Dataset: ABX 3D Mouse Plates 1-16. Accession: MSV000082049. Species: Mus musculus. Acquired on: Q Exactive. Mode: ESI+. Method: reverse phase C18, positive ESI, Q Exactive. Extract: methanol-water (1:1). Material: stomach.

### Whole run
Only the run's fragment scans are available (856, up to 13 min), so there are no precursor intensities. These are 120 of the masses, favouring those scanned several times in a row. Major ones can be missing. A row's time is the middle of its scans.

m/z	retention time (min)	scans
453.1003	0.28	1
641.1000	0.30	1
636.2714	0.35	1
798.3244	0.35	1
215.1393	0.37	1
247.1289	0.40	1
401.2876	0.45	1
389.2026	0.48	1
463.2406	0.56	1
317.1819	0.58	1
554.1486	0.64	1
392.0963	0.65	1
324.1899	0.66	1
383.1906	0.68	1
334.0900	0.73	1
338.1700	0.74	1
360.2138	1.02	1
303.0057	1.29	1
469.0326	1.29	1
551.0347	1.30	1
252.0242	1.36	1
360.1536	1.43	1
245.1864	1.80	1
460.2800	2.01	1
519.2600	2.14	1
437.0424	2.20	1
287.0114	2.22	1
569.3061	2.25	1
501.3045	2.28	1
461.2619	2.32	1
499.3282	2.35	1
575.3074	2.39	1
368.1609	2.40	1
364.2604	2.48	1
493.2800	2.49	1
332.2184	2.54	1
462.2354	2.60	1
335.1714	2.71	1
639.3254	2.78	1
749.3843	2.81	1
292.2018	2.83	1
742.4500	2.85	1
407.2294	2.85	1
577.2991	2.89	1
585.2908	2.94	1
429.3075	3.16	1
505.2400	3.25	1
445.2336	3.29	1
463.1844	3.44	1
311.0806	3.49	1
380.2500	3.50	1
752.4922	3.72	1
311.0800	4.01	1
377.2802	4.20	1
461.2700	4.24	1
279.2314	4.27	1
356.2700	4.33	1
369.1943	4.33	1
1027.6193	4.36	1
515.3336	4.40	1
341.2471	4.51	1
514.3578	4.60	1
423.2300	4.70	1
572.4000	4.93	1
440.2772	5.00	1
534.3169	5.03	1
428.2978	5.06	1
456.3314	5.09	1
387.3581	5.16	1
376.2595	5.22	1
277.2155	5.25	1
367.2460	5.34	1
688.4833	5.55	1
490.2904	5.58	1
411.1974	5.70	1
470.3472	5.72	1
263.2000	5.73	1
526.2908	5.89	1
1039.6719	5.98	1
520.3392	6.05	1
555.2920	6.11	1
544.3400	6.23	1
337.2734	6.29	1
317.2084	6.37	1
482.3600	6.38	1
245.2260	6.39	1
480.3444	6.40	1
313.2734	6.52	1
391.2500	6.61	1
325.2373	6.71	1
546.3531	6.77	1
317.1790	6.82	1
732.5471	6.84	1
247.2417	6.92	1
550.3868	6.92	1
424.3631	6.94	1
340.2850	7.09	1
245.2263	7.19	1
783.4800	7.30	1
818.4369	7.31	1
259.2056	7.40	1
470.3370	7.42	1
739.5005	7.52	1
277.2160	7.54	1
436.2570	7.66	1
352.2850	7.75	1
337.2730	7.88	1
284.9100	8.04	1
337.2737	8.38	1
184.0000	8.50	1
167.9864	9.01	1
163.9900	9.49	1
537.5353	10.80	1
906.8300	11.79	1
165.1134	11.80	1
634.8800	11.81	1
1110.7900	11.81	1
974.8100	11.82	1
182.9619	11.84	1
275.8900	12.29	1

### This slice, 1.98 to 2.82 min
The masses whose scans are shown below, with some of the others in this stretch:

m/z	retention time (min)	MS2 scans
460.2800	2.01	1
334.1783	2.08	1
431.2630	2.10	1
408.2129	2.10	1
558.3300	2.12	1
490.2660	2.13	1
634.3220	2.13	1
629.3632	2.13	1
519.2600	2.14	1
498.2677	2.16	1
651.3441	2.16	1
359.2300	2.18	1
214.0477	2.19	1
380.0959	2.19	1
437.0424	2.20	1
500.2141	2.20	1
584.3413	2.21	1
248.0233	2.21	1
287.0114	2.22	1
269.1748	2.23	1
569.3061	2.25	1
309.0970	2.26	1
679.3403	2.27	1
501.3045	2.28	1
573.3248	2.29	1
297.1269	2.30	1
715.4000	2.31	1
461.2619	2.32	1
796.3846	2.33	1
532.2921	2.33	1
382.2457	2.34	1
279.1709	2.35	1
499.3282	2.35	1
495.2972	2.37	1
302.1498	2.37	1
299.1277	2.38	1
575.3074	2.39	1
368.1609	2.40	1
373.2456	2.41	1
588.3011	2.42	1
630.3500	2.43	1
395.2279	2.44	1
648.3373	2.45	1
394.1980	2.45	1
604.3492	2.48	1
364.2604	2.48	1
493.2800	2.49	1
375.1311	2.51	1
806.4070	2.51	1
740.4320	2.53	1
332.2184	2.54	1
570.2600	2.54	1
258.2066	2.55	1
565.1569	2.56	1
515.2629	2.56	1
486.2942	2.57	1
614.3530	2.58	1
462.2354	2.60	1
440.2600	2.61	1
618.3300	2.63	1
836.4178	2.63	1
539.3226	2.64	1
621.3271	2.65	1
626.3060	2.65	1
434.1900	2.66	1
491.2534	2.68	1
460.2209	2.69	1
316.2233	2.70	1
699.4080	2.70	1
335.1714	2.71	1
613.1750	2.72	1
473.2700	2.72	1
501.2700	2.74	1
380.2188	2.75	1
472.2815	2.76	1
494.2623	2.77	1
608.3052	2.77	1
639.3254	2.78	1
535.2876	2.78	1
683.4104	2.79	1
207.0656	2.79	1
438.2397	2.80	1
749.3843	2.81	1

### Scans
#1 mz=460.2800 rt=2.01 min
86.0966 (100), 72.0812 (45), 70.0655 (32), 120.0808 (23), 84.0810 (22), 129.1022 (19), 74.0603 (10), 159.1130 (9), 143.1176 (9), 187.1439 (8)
Best ion formula, uncertain: C23H43NO6P+. This spectrum alone may not be enough to confirm it.
Fragment ions:
- 120.0808 C8H10N+
- 86.0966 C5H12N+
- 84.0810 C5H10N+
- 74.0603 C3H8NO+
- 72.0812 C4H10N+
- 70.0655 C4H8N+

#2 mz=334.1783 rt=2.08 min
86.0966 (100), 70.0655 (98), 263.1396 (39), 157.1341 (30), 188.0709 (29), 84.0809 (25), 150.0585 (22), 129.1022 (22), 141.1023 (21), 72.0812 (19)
Ion C17H24N3O4+, likely [M+H]+ of C17H23N3O4; structure open.
Fragment ions:
- 263.1396 C14H19N2O3+ (loss of C3H5NO)
- 188.0709 C11H10NO2+
- 157.1341 C8H17N2O+
- 141.1023 C7H13N2O+
- 129.1022 C6H13N2O+
- 86.0966 C5H12N+
- 84.0809 C5H10N+
- 72.0812 C4H10N+
- 70.0655 C4H8N+

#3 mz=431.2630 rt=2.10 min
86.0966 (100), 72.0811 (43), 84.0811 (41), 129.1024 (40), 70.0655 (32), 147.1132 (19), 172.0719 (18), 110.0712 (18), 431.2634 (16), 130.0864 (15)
Fragments with one fitting formula: 147.1132 C6H15N2O2+, 129.1024 C6H13N2O+, 110.0712 C5H8N3+, 86.0966 C5H12N+, 84.0811 C5H10N+, 72.0811 C4H10N+, 70.0655 C4H8N+. Formula: undetermined. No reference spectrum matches.

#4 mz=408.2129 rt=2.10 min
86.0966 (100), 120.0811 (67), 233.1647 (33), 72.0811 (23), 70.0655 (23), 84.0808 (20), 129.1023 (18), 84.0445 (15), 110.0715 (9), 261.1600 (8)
Ion C20H30N3O6+, likely [M+H]+ of C20H29N3O6; structure open.
Fragment ions:
- 261.1600 C15H21N2O2+
- 233.1647 C14H21N2O+
- 129.1023 C6H13N2O+
- 120.0811 C8H10N+
- 110.0715 C5H8N3+
- 86.0966 C5H12N+
- 84.0808 C5H10N+
- 84.0445 C4H6NO+
- 72.0811 C4H10N+
- 70.0655 C4H8N+
Ranked candidates for C20H29N3O6 [M+H]+:
- Leu-Phe-Glu, CC(C)CC(N)C(=O)NC(Cc1ccccc1)C(=O)NC(CCC(=O)O)C(=O)O: 0.28
- Ile-Phe-Glu, CCC(C)C(N)C(=O)NC(Cc1ccccc1)C(=O)NC(CCC(=O)O)C(=O)O: 0.17
- not listed: 0.55

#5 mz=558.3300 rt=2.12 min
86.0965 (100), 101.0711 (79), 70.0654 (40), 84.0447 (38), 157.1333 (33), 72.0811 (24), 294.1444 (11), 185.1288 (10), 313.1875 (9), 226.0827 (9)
Fragments with one fitting formula: 101.0711 C4H9N2O+, 86.0965 C5H12N+, 84.0447 C4H6NO+, 72.0811 C4H10N+, 70.0654 C4H8N+. Formula: undetermined. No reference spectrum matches.

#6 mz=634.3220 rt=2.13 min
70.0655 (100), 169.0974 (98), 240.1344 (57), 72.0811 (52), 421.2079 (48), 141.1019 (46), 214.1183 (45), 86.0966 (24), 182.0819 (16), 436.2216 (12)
Ion C29H44N7O9+, likely [M+H]+ of C29H43N7O9; structure open. Likely class: Polypeptides.
Fragment ions:
- 421.2079 C20H29N4O6+
- 240.1344 C11H18N3O3+
- 214.1183 C9H16N3O3+
- 182.0819 C9H12NO3+
- 169.0974 C8H13N2O2+
- 141.1019 C7H13N2O+
- 86.0966 C5H12N+
- 72.0811 C4H10N+
- 70.0655 C4H8N+
Ranked candidates for C29H43N7O9 [M+H]+:
- CC(NC(=O)C(C)NC(=O)C1CCCN1C(=O)C(CC(N)=O)NC(=O)C(N)C(C)C)C(=O)NC(Cc1ccc(O)cc1)C(=O)O (in silico): 0.17
- not listed: 0.83

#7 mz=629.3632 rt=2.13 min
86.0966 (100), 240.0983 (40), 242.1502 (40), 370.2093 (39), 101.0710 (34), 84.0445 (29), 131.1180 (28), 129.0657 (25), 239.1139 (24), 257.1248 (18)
Ion C27H49N8O9+, likely [M+H]+ of C27H48N8O9; structure open.
Fragment ions:
- 242.1502 C11H20N3O3+
- 240.0983 C10H14N3O4+
- 131.1180 C6H15N2O+
- 129.0657 C5H9N2O2+
- 101.0710 C4H9N2O+
- 86.0966 C5H12N+
- 84.0445 C4H6NO+

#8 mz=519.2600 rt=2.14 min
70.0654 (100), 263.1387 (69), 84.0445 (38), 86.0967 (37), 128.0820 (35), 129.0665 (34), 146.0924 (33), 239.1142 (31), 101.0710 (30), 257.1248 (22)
Fragments with one fitting formula: 146.0924 C5H12N3O2+, 128.0820 C5H10N3O+, 101.0710 C4H9N2O+, 86.0967 C5H12N+, 84.0445 C4H6NO+, 70.0654 C4H8N+. Formula candidates: C29H35N4O5+ 0.21. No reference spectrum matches.

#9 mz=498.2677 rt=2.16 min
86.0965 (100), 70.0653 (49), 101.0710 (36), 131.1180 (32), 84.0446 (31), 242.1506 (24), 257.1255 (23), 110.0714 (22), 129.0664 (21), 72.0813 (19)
Fragments with one fitting formula: 131.1180 C6H15N2O+, 129.0664 C5H9N2O2+, 110.0714 C5H8N3+, 101.0710 C4H9N2O+, 86.0965 C5H12N+, 84.0446 C4H6NO+, 72.0813 C4H10N+, 70.0653 C4H8N+. Formula: undetermined. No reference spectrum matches.

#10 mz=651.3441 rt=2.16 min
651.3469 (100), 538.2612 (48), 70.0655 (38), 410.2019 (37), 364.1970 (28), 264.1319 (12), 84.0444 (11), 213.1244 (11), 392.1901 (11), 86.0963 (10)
Elutes with scan 7, and the two masses fit one molecule, C27H48N8O9, as [M+H]+ there and [M+Na]+ here. Without that clue: Best ion formula, uncertain: C29H47N8O9+. This ion alone may not settle the call.
Fragment ions:
- 651.3469 C29H47N8O9+ precursor
- 538.2612 C23H36N7O8+
- 213.1244 C10H17N2O3+
- 86.0963 C5H12N+
- 84.0444 C4H6NO+
- 70.0655 C4H8N+

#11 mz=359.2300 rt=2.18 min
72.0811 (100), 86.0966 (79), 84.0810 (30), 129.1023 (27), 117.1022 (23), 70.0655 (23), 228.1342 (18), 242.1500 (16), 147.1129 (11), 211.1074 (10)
Tentatively Val-Gln-Ile, CCC(C)C(NC(=O)C(CCC(N)=O)NC(=O)C(N)C(C)C)C(=O)O or a related isomer (C16H30N4O5, [M+H]+).
Fragment ions:
- 242.1500 C11H20N3O3+
- 228.1342 C10H18N3O3+
- 211.1074 C10H15N2O3+
- 147.1129 C6H15N2O2+
- 129.1023 C6H13N2O+
- 117.1022 C5H13N2O+
- 86.0966 C5H12N+
- 84.0810 C5H10N+
- 72.0811 C4H10N+
- 70.0655 C4H8N+
Ranked candidates for C16H30N4O5 [M+H]+:
- Val-Gln-Ile, CCC(C)C(NC(=O)C(CCC(N)=O)NC(=O)C(N)C(C)C)C(=O)O: 0.15
- Val-Gln-Leu, CC(C)CC(NC(=O)C(CCC(N)=O)NC(=O)C(N)C(C)C)C(=O)O: 0.13
- not listed: 0.72

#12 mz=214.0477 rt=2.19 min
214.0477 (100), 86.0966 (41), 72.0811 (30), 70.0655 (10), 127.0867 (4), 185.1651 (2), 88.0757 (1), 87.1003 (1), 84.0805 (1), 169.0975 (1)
Best ion formula, uncertain: C10H9NNaO3+. This ion alone may not settle the call.

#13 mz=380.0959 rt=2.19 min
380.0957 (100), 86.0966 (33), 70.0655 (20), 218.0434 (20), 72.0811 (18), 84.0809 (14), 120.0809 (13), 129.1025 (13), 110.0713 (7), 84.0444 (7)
Losses from the precursor: C6H10O5 to 218.0434. Fragments with one fitting formula: 129.1025 C6H13N2O+, 120.0809 C8H10N+, 110.0713 C5H8N3+, 86.0966 C5H12N+, 84.0809 C5H10N+, 84.0444 C4H6NO+, 72.0811 C4H10N+, 70.0655 C4H8N+. Formula candidates: C11H19N5O8P+ 0.11. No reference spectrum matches.

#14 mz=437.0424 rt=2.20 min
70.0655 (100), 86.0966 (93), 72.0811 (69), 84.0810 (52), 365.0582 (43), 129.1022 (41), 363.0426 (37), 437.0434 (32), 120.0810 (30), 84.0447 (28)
Losses from the precursor: C2H2O3 to 363.0426. Fragments with one fitting formula: 120.0810 C8H10N+, 86.0966 C5H12N+, 84.0810 C5H10N+, 84.0447 C4H6NO+, 72.0811 C4H10N+, 70.0655 C4H8N+. Formula: undetermined. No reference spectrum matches.

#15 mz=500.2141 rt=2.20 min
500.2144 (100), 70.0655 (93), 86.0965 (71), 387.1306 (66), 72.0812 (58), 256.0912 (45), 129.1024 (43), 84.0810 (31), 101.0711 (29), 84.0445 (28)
Ion C19H35N5NaO7S+, likely [M+Na]+ of C19H35N5O7S; structure open. This ion alone may not settle the call.
Fragment ions:
- 500.2144 C19H35N5NaO7S+ precursor
- 387.1306 C13H24N4NaO6S+
- 129.1024 C6H13N2O+
- 101.0711 C4H9N2O+
- 86.0965 C5H12N+
- 84.0810 C5H10N+
- 84.0445 C4H6NO+
- 72.0812 C4H10N+
- 70.0655 C4H8N+

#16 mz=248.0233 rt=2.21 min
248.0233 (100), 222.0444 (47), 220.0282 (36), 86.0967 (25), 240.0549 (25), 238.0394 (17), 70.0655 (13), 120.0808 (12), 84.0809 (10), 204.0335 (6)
Likely calcium adduct ion: CaC10H10NO4+.

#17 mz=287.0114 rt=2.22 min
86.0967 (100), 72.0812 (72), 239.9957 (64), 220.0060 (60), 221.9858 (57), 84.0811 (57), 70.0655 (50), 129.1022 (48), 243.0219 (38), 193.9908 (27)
Likely iron adduct ion: FeC12H11N2O3+.

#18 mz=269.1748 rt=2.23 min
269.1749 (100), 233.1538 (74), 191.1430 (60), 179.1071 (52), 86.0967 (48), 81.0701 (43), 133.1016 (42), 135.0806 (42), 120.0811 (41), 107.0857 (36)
Losses from the precursor: 2 H2O to 233.1538. Fragments with one fitting formula: 135.0806 C9H11O+, 133.1016 C10H13+, 120.0811 C8H10N+, 107.0857 C8H11+, 86.0967 C5H12N+, 81.0701 C6H9+. Formula: undetermined. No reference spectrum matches.

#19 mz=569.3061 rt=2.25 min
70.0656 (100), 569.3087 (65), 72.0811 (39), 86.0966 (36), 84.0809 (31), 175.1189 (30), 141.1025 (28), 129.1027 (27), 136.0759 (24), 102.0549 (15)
Fragments with one fitting formula: 141.1025 C7H13N2O+, 136.0759 C8H10NO+, 129.1027 C6H13N2O+, 102.0549 C4H8NO2+, 86.0966 C5H12N+, 84.0809 C5H10N+, 72.0811 C4H10N+, 70.0656 C4H8N+. Formula: undetermined. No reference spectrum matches.

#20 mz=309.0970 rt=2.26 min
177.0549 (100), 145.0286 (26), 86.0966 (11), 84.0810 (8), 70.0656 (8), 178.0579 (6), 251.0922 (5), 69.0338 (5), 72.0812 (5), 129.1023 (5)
Losses from the precursor: C5H8O4 to 177.0549. Fragments with one fitting formula: 86.0966 C5H12N+, 84.0810 C5H10N+, 70.0656 C4H8N+, 69.0338 C4H5O+. Formula: undetermined. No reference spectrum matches.

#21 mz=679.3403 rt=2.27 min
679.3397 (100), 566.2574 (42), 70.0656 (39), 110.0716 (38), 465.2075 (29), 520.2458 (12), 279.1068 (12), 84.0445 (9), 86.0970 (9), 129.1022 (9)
Ion C28H48N8NaO10+, likely [M+Na]+ of C28H48N8O10; structure open. This ion alone may not settle the call.
Fragment ions:
- 679.3397 C28H48N8NaO10+ precursor
- 129.1022 C6H13N2O+
- 110.0716 C5H8N3+
- 86.0970 C5H12N+
- 84.0445 C4H6NO+
- 70.0656 C4H8N+

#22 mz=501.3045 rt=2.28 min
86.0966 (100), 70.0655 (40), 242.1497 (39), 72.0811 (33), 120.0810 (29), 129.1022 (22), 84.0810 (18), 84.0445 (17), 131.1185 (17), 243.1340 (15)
Composition C22H41N6O7+; not identified further. A better scan would help confirm this.
Fragment ions:
- 243.1340 C11H19N2O4+
- 242.1497 C11H20N3O3+
- 131.1185 C6H15N2O+
- 129.1022 C6H13N2O+
- 120.0810 C8H10N+
- 86.0966 C5H12N+
- 84.0810 C5H10N+
- 84.0445 C4H6NO+
- 72.0811 C4H10N+
- 70.0655 C4H8N+

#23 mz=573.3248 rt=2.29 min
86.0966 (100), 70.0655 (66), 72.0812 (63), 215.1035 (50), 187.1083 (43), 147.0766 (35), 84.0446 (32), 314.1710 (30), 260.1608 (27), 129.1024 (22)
Ion C25H45N6O9+, likely [M+H]+ of C25H44N6O9; structure open. A better scan would help confirm this.
Fragment ions:
- 314.1710 C14H24N3O5+
- 260.1608 C11H22N3O4+
- 187.1083 C8H15N2O3+
- 147.0766 C5H11N2O3+
- 129.1024 C6H13N2O+
- 86.0966 C5H12N+
- 84.0446 C4H6NO+
- 72.0812 C4H10N+
- 70.0655 C4H8N+

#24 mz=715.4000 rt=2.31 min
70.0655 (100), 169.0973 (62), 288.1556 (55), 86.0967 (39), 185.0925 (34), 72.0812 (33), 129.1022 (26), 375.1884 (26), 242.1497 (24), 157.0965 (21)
Best ion formula, uncertain: C31H55N8O11+.
Fragment ions:
- 288.1556 C12H22N3O5+
- 242.1497 C11H20N3O3+
- 185.0925 C8H13N2O3+
- 169.0973 C8H13N2O2+
- 157.0965 C7H13N2O2+
- 129.1022 C6H13N2O+
- 86.0967 C5H12N+
- 72.0812 C4H10N+
- 70.0655 C4H8N+
Ranked candidates for C31H54N8O11 [M+H]+:
- CC(C)CC(N)C(=O)NC(C)C(=O)NCC(=O)NC(C(=O)NC(CO)C(=O)N1CCCC1C(=O)NC(C)C(=O)NC(C(=O)O)C(C)O)C(C)C (in silico): 0.12
- not listed: 0.88

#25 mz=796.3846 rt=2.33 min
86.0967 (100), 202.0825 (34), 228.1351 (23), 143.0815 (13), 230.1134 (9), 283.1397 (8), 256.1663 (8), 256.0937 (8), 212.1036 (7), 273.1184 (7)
Best ion formula, uncertain: C34H54N9O13+. This ion alone may not settle the call.
Fragment ions:
- 256.1663 C12H22N3O3+
- 230.1134 C9H16N3O4+
- 228.1351 C10H18N3O3+
- 212.1036 C9H14N3O3+
- 202.0825 C7H12N3O4+
- 143.0815 C6H11N2O2+
- 86.0967 C5H12N+

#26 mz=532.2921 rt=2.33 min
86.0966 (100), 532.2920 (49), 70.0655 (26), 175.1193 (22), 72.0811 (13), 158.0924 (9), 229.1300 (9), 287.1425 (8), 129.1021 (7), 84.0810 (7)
Best ion formula, uncertain: C22H42N7O6S+. A better scan would help confirm this.
Fragment ions:
- 532.2920 C22H42N7O6S+ precursor
- 229.1300 C9H17N4O3+
- 175.1193 C6H15N4O2+
- 158.0924 C6H12N3O2+
- 129.1021 C6H13N2O+
- 86.0966 C5H12N+
- 84.0810 C5H10N+
- 72.0811 C4H10N+
- 70.0655 C4H8N+

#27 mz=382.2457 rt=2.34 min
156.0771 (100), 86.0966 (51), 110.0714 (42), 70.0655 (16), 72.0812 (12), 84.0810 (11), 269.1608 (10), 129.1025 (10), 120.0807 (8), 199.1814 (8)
Tentatively CCC(C)C(NC(=O)C(N)CC(C)C)C(=O)NC(Cc1cnc[nH]1)C(=O)O or a related isomer (C18H31N5O4, [M+H]+).
Fragment ions:
- 269.1608 C12H21N4O3+
- 199.1814 C11H23N2O+
- 156.0771 C6H10N3O2+
- 129.1025 C6H13N2O+
- 120.0807 C8H10N+
- 110.0714 C5H8N3+
- 86.0966 C5H12N+
- 84.0810 C5H10N+
- 72.0812 C4H10N+
- 70.0655 C4H8N+

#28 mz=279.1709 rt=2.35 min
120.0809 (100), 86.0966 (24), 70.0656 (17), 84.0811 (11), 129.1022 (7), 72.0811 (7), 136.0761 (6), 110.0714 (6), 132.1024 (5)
Tentatively H-Leu-Phe-OH, CC(C)CC(N)C(=O)NC(Cc1ccccc1)C(=O)O or a related isomer (C15H22N2O3, [M+H]+).
Fragment ions:
- 136.0761 C8H10NO+
- 132.1024 C6H14NO2+
- 129.1022 C6H13N2O+
- 120.0809 C8H10N+
- 86.0966 C5H12N+
- 84.0811 C5H10N+
- 72.0811 C4H10N+
- 70.0656 C4H8N+
Ranked candidates for C15H22N2O3 [M+H]+:
- H-Leu-Phe-OH, CC(C)CC(N)C(=O)NC(Cc1ccccc1)C(=O)O: 0.31
- Phenylalanylisoleucine, CCC(C)C(NC(=O)C(N)Cc1ccccc1)C(=O)O: 0.11
- H-Ile-Phe, CCC(C)C(N)C(=O)NC(Cc1ccccc1)C(=O)O: 0.08
- H-Phe-Leu-OH, CC(C)CC(NC(=O)C(N)Cc1ccccc1)C(=O)O: 0.03
- not listed: 0.47

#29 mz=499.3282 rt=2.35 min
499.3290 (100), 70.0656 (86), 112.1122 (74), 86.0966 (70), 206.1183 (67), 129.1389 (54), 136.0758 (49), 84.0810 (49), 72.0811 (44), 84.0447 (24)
Best ion formula, uncertain: C28H43N4O4+.
Fragment ions:
- 499.3290 C28H43N4O4+ precursor
- 206.1183 C12H16NO2+
- 136.0758 C8H10NO+
- 129.1389 C7H17N2+
- 112.1122 C7H14N+
- 86.0966 C5H12N+
- 84.0810 C5H10N+
- 84.0447 C4H6NO+
- 72.0811 C4H10N+
- 70.0656 C4H8N+
Ranked candidates for C28H42N4O4 [M+H]+:
- O=C(CCc1ccccc1O)NCCCNCCCCNCCCNC(=O)CCc1ccccc1O: 0.11
- NCCCN(CCCCN(CCCN)C(=O)CCc1ccc(O)cc1)C(=O)CCc1ccc(O)cc1 (in silico): 0.05
- NCCCNCCCCN(CCCNC(=O)CCc1ccc(O)cc1)C(=O)CCc1ccc(O)cc1 (in silico): 0.03
- not listed: 0.81

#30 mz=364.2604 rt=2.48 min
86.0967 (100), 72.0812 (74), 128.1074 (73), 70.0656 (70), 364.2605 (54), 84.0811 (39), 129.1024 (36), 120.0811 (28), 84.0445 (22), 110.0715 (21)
Best ion formula, uncertain: C20H34N3O3+.
Fragment ions:
- 364.2605 C20H34N3O3+ precursor
- 129.1024 C6H13N2O+
- 128.1074 C7H14NO+
- 120.0811 C8H10N+
- 110.0715 C5H8N3+
- 86.0967 C5H12N+
- 84.0811 C5H10N+
- 84.0445 C4H6NO+
- 72.0812 C4H10N+
- 70.0656 C4H8N+

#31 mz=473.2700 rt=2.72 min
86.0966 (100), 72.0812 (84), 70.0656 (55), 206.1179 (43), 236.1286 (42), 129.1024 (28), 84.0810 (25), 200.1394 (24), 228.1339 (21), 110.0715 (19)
Tentatively CCC(C)C(NC(=O)C(CC(C)C)NC(=O)C(N)CC(N)=O)C(=O)NC(CC(N)=O)C(=O)O or a related isomer (C20H36N6O7, [M+H]+).
Fragment ions:
- 236.1286 C13H18NO3+
- 228.1339 C10H18N3O3+
- 206.1179 C12H16NO2+
- 200.1394 C9H18N3O2+
- 129.1024 C6H13N2O+
- 110.0715 C5H8N3+
- 86.0966 C5H12N+
- 84.0810 C5H10N+
- 72.0812 C4H10N+
- 70.0656 C4H8N+

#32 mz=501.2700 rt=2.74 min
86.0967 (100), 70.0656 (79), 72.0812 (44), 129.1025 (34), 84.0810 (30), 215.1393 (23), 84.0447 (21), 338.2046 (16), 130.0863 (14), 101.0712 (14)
Best ion formula, uncertain: C26H37N4O6+. This ion alone may not settle the call.
Fragment ions:
- 215.1393 C10H19N2O3+
- 130.0863 C6H12NO2+
- 129.1025 C6H13N2O+
- 101.0712 C4H9N2O+
- 86.0967 C5H12N+
- 84.0810 C5H10N+
- 84.0447 C4H6NO+
- 72.0812 C4H10N+
- 70.0656 C4H8N+

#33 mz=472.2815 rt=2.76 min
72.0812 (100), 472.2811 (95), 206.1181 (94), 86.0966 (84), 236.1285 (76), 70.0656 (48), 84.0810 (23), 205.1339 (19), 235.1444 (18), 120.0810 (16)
Ion C26H38N3O5+, likely [M+H]+ of C26H37N3O5; structure open. Likely class: Phenols. A better scan would help confirm this.
Fragment ions:
- 472.2811 C26H38N3O5+ precursor
- 236.1285 C13H18NO3+
- 235.1444 C13H19N2O2+
- 206.1181 C12H16NO2+
- 205.1339 C12H17N2O+
- 120.0810 C8H10N+
- 86.0966 C5H12N+
- 84.0810 C5H10N+
- 72.0812 C4H10N+
- 70.0656 C4H8N+
Ranked candidates for C26H37N3O5 [M+H]+:
- COc1cc(CCC(=O)NCCCN(CCCCN)C(=O)CCc2ccc(O)cc2)ccc1O (in silico): 0.10
- COc1cc(CCC(=O)N(CCCCN)CCCNC(=O)CCc2ccc(O)cc2)ccc1O (in silico): 0.04
- not listed: 0.86

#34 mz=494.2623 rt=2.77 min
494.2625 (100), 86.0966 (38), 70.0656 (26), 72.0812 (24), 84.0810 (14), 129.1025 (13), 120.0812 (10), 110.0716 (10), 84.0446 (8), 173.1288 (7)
Elutes with scan 33, and the two masses fit one molecule, C26H37N3O5, as [M+H]+ there and [M+Na]+ here. Going by this scan only: Fragments with one fitting formula: 129.1025 C6H13N2O+, 120.0812 C8H10N+, 86.0966 C5H12N+, 84.0810 C5H10N+, 84.0446 C4H6NO+, 72.0812 C4H10N+, 70.0656 C4H8N+. Formula: undetermined. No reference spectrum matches.

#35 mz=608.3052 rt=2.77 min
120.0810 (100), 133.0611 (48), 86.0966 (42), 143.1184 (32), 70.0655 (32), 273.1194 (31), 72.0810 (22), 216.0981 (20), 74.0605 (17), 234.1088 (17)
Fragments with one fitting formula: 143.1184 C7H15N2O+, 120.0810 C8H10N+, 86.0966 C5H12N+, 74.0605 C3H8NO+, 72.0810 C4H10N+, 70.0655 C4H8N+. Formula: undetermined. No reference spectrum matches.

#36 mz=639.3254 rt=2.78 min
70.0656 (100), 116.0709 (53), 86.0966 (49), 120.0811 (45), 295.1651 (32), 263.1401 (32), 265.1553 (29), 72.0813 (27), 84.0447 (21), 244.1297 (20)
Ion C30H47N4O11+, likely [M+H]+ of C30H46N4O11; structure open.
Fragment ions:
- 295.1651 C15H23N2O4+
- 265.1553 C14H21N2O3+
- 263.1401 C14H19N2O3+
- 244.1297 C10H18N3O4+
- 120.0811 C8H10N+
- 116.0709 C5H10NO2+
- 86.0966 C5H12N+
- 84.0447 C4H6NO+
- 72.0813 C4H10N+
- 70.0656 C4H8N+
Ranked candidates for C30H46N4O11 [M+H]+:
- CC(C)CC(NC(=O)C(NCC(=O)C(O)C(O)C(O)CO)C(C)O)C(=O)NC(Cc1ccccc1)C(=O)N1CCCC1C(=O)O (in silico): 0.11
- CCC(C)C(NC(=O)C(NCC(=O)C(O)C(O)C(O)CO)C(C)O)C(=O)NC(Cc1ccccc1)C(=O)N1CCCC1C(=O)O (in silico): 0.10
- not listed: 0.79

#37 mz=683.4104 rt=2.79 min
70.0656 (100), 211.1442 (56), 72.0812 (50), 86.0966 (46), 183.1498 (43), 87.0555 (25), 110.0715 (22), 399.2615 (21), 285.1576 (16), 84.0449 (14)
Best ion formula, uncertain: C31H55N8O9+.
Fragment ions:
- 211.1442 C11H19N2O2+
- 183.1498 C10H19N2O+
- 110.0715 C5H8N3+
- 87.0555 C3H7N2O+
- 86.0966 C5H12N+
- 84.0449 C4H6NO+
- 72.0812 C4H10N+
- 70.0656 C4H8N+

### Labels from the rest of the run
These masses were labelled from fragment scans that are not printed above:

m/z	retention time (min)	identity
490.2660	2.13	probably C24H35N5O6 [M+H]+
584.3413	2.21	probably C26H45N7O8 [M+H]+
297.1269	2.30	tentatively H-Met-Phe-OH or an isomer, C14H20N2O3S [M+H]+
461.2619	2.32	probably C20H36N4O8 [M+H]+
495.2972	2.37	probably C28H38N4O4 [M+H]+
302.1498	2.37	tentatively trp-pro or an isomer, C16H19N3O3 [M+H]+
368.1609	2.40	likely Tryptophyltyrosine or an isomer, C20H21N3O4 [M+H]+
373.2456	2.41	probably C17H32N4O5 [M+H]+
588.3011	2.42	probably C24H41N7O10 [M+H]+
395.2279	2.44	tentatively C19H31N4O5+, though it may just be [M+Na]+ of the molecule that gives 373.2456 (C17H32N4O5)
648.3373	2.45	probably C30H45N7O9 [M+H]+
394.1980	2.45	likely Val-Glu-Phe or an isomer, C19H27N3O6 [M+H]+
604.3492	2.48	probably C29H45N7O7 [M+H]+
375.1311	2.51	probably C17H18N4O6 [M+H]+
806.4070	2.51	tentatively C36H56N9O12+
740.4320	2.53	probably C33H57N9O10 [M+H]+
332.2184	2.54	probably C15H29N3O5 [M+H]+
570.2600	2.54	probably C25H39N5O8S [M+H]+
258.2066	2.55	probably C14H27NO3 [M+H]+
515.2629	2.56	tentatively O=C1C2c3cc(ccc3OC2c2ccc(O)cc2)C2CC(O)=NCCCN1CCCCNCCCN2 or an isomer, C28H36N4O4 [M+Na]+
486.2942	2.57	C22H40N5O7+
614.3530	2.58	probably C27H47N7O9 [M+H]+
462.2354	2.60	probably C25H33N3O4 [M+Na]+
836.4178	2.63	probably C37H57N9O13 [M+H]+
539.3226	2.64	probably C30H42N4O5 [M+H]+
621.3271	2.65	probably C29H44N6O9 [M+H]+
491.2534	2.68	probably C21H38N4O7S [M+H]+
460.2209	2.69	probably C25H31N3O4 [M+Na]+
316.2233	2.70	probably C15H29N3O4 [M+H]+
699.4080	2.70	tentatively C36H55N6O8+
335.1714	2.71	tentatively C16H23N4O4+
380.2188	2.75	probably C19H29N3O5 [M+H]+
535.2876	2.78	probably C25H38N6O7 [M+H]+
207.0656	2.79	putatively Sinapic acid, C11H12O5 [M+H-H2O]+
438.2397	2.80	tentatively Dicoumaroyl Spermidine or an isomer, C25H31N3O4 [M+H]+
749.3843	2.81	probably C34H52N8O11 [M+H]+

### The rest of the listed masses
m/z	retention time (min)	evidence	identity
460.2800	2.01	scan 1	tentatively C23H43NO6P+
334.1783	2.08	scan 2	probably C17H23N3O4 [M+H]+
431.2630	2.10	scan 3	unlabelled
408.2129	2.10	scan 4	probably C20H29N3O6 [M+H]+
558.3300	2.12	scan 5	unlabelled
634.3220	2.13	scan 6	probably C29H43N7O9 [M+H]+
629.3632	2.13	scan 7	probably C27H48N8O9 [M+H]+
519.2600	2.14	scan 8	unlabelled
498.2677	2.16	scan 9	unlabelled
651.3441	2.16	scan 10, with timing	tentatively C29H47N8O9+, though it may just be [M+Na]+ of the molecule that gives 629.3632 (C27H48N8O9)
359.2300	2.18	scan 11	tentatively Val-Gln-Ile or an isomer, C16H30N4O5 [M+H]+
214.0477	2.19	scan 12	tentatively C10H9NNaO3+
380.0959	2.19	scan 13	unlabelled
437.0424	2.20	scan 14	unlabelled
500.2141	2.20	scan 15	probably C19H35N5O7S [M+Na]+
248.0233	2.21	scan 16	probably a calcium adduct ion
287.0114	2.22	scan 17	probably an iron adduct ion
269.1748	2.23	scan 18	unlabelled
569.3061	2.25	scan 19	unlabelled
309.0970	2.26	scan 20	unlabelled
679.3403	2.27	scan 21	probably C28H48N8O10 [M+Na]+
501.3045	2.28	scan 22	probably C22H41N6O7+
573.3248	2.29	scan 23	probably C25H44N6O9 [M+H]+
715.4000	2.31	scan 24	tentatively C31H55N8O11+
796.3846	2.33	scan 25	tentatively C34H54N9O13+
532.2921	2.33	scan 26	tentatively C22H42N7O6S+
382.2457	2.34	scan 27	tentatively CCC(C)C(NC(=O)C(N)CC(C)C)C(=O)NC(Cc1cnc[nH]1)C(=O)O or an isomer, C18H31N5O4 [M+H]+
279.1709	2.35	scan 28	tentatively H-Leu-Phe-OH or an isomer, C15H22N2O3 [M+H]+
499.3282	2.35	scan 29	tentatively C28H43N4O4+
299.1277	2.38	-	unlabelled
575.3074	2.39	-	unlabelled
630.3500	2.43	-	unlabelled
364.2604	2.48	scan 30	tentatively C20H34N3O3+
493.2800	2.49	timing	probably [M+H]+ of the molecule that gives 515.2629 (C28H36N4O4)
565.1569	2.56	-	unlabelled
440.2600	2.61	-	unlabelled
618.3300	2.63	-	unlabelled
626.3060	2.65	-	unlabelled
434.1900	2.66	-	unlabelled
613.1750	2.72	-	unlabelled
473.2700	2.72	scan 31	tentatively CCC(C)C(NC(=O)C(CC(C)C)NC(=O)C(N)CC(N)=O)C(=O)NC(CC(N)=O)C(=O)O or an isomer, C20H36N6O7 [M+H]+
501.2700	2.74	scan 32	tentatively C26H37N4O6+
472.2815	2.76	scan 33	probably C26H37N3O5 [M+H]+
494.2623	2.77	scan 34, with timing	probably [M+Na]+ of the molecule that gives 472.2815 (C26H37N3O5)
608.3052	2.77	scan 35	unlabelled
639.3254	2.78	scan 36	probably C30H46N4O11 [M+H]+
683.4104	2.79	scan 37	tentatively C31H55N8O9+

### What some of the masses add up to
- At 2.56 min, 2 masses probably come from one molecule, tentatively O=C1C2c3cc(ccc3OC2c2ccc(O)cc2)C2CC(O)=NCCCN1CCCCNCCCN2 or an isomer (C28H36N4O4): 515.2629 [M+Na]+ and 493.2800 [M+H]+.
- At 2.76 min, 2 masses probably come from one molecule, C26H37N3O5: 472.2815 [M+H]+ and 494.2623 [M+Na]+.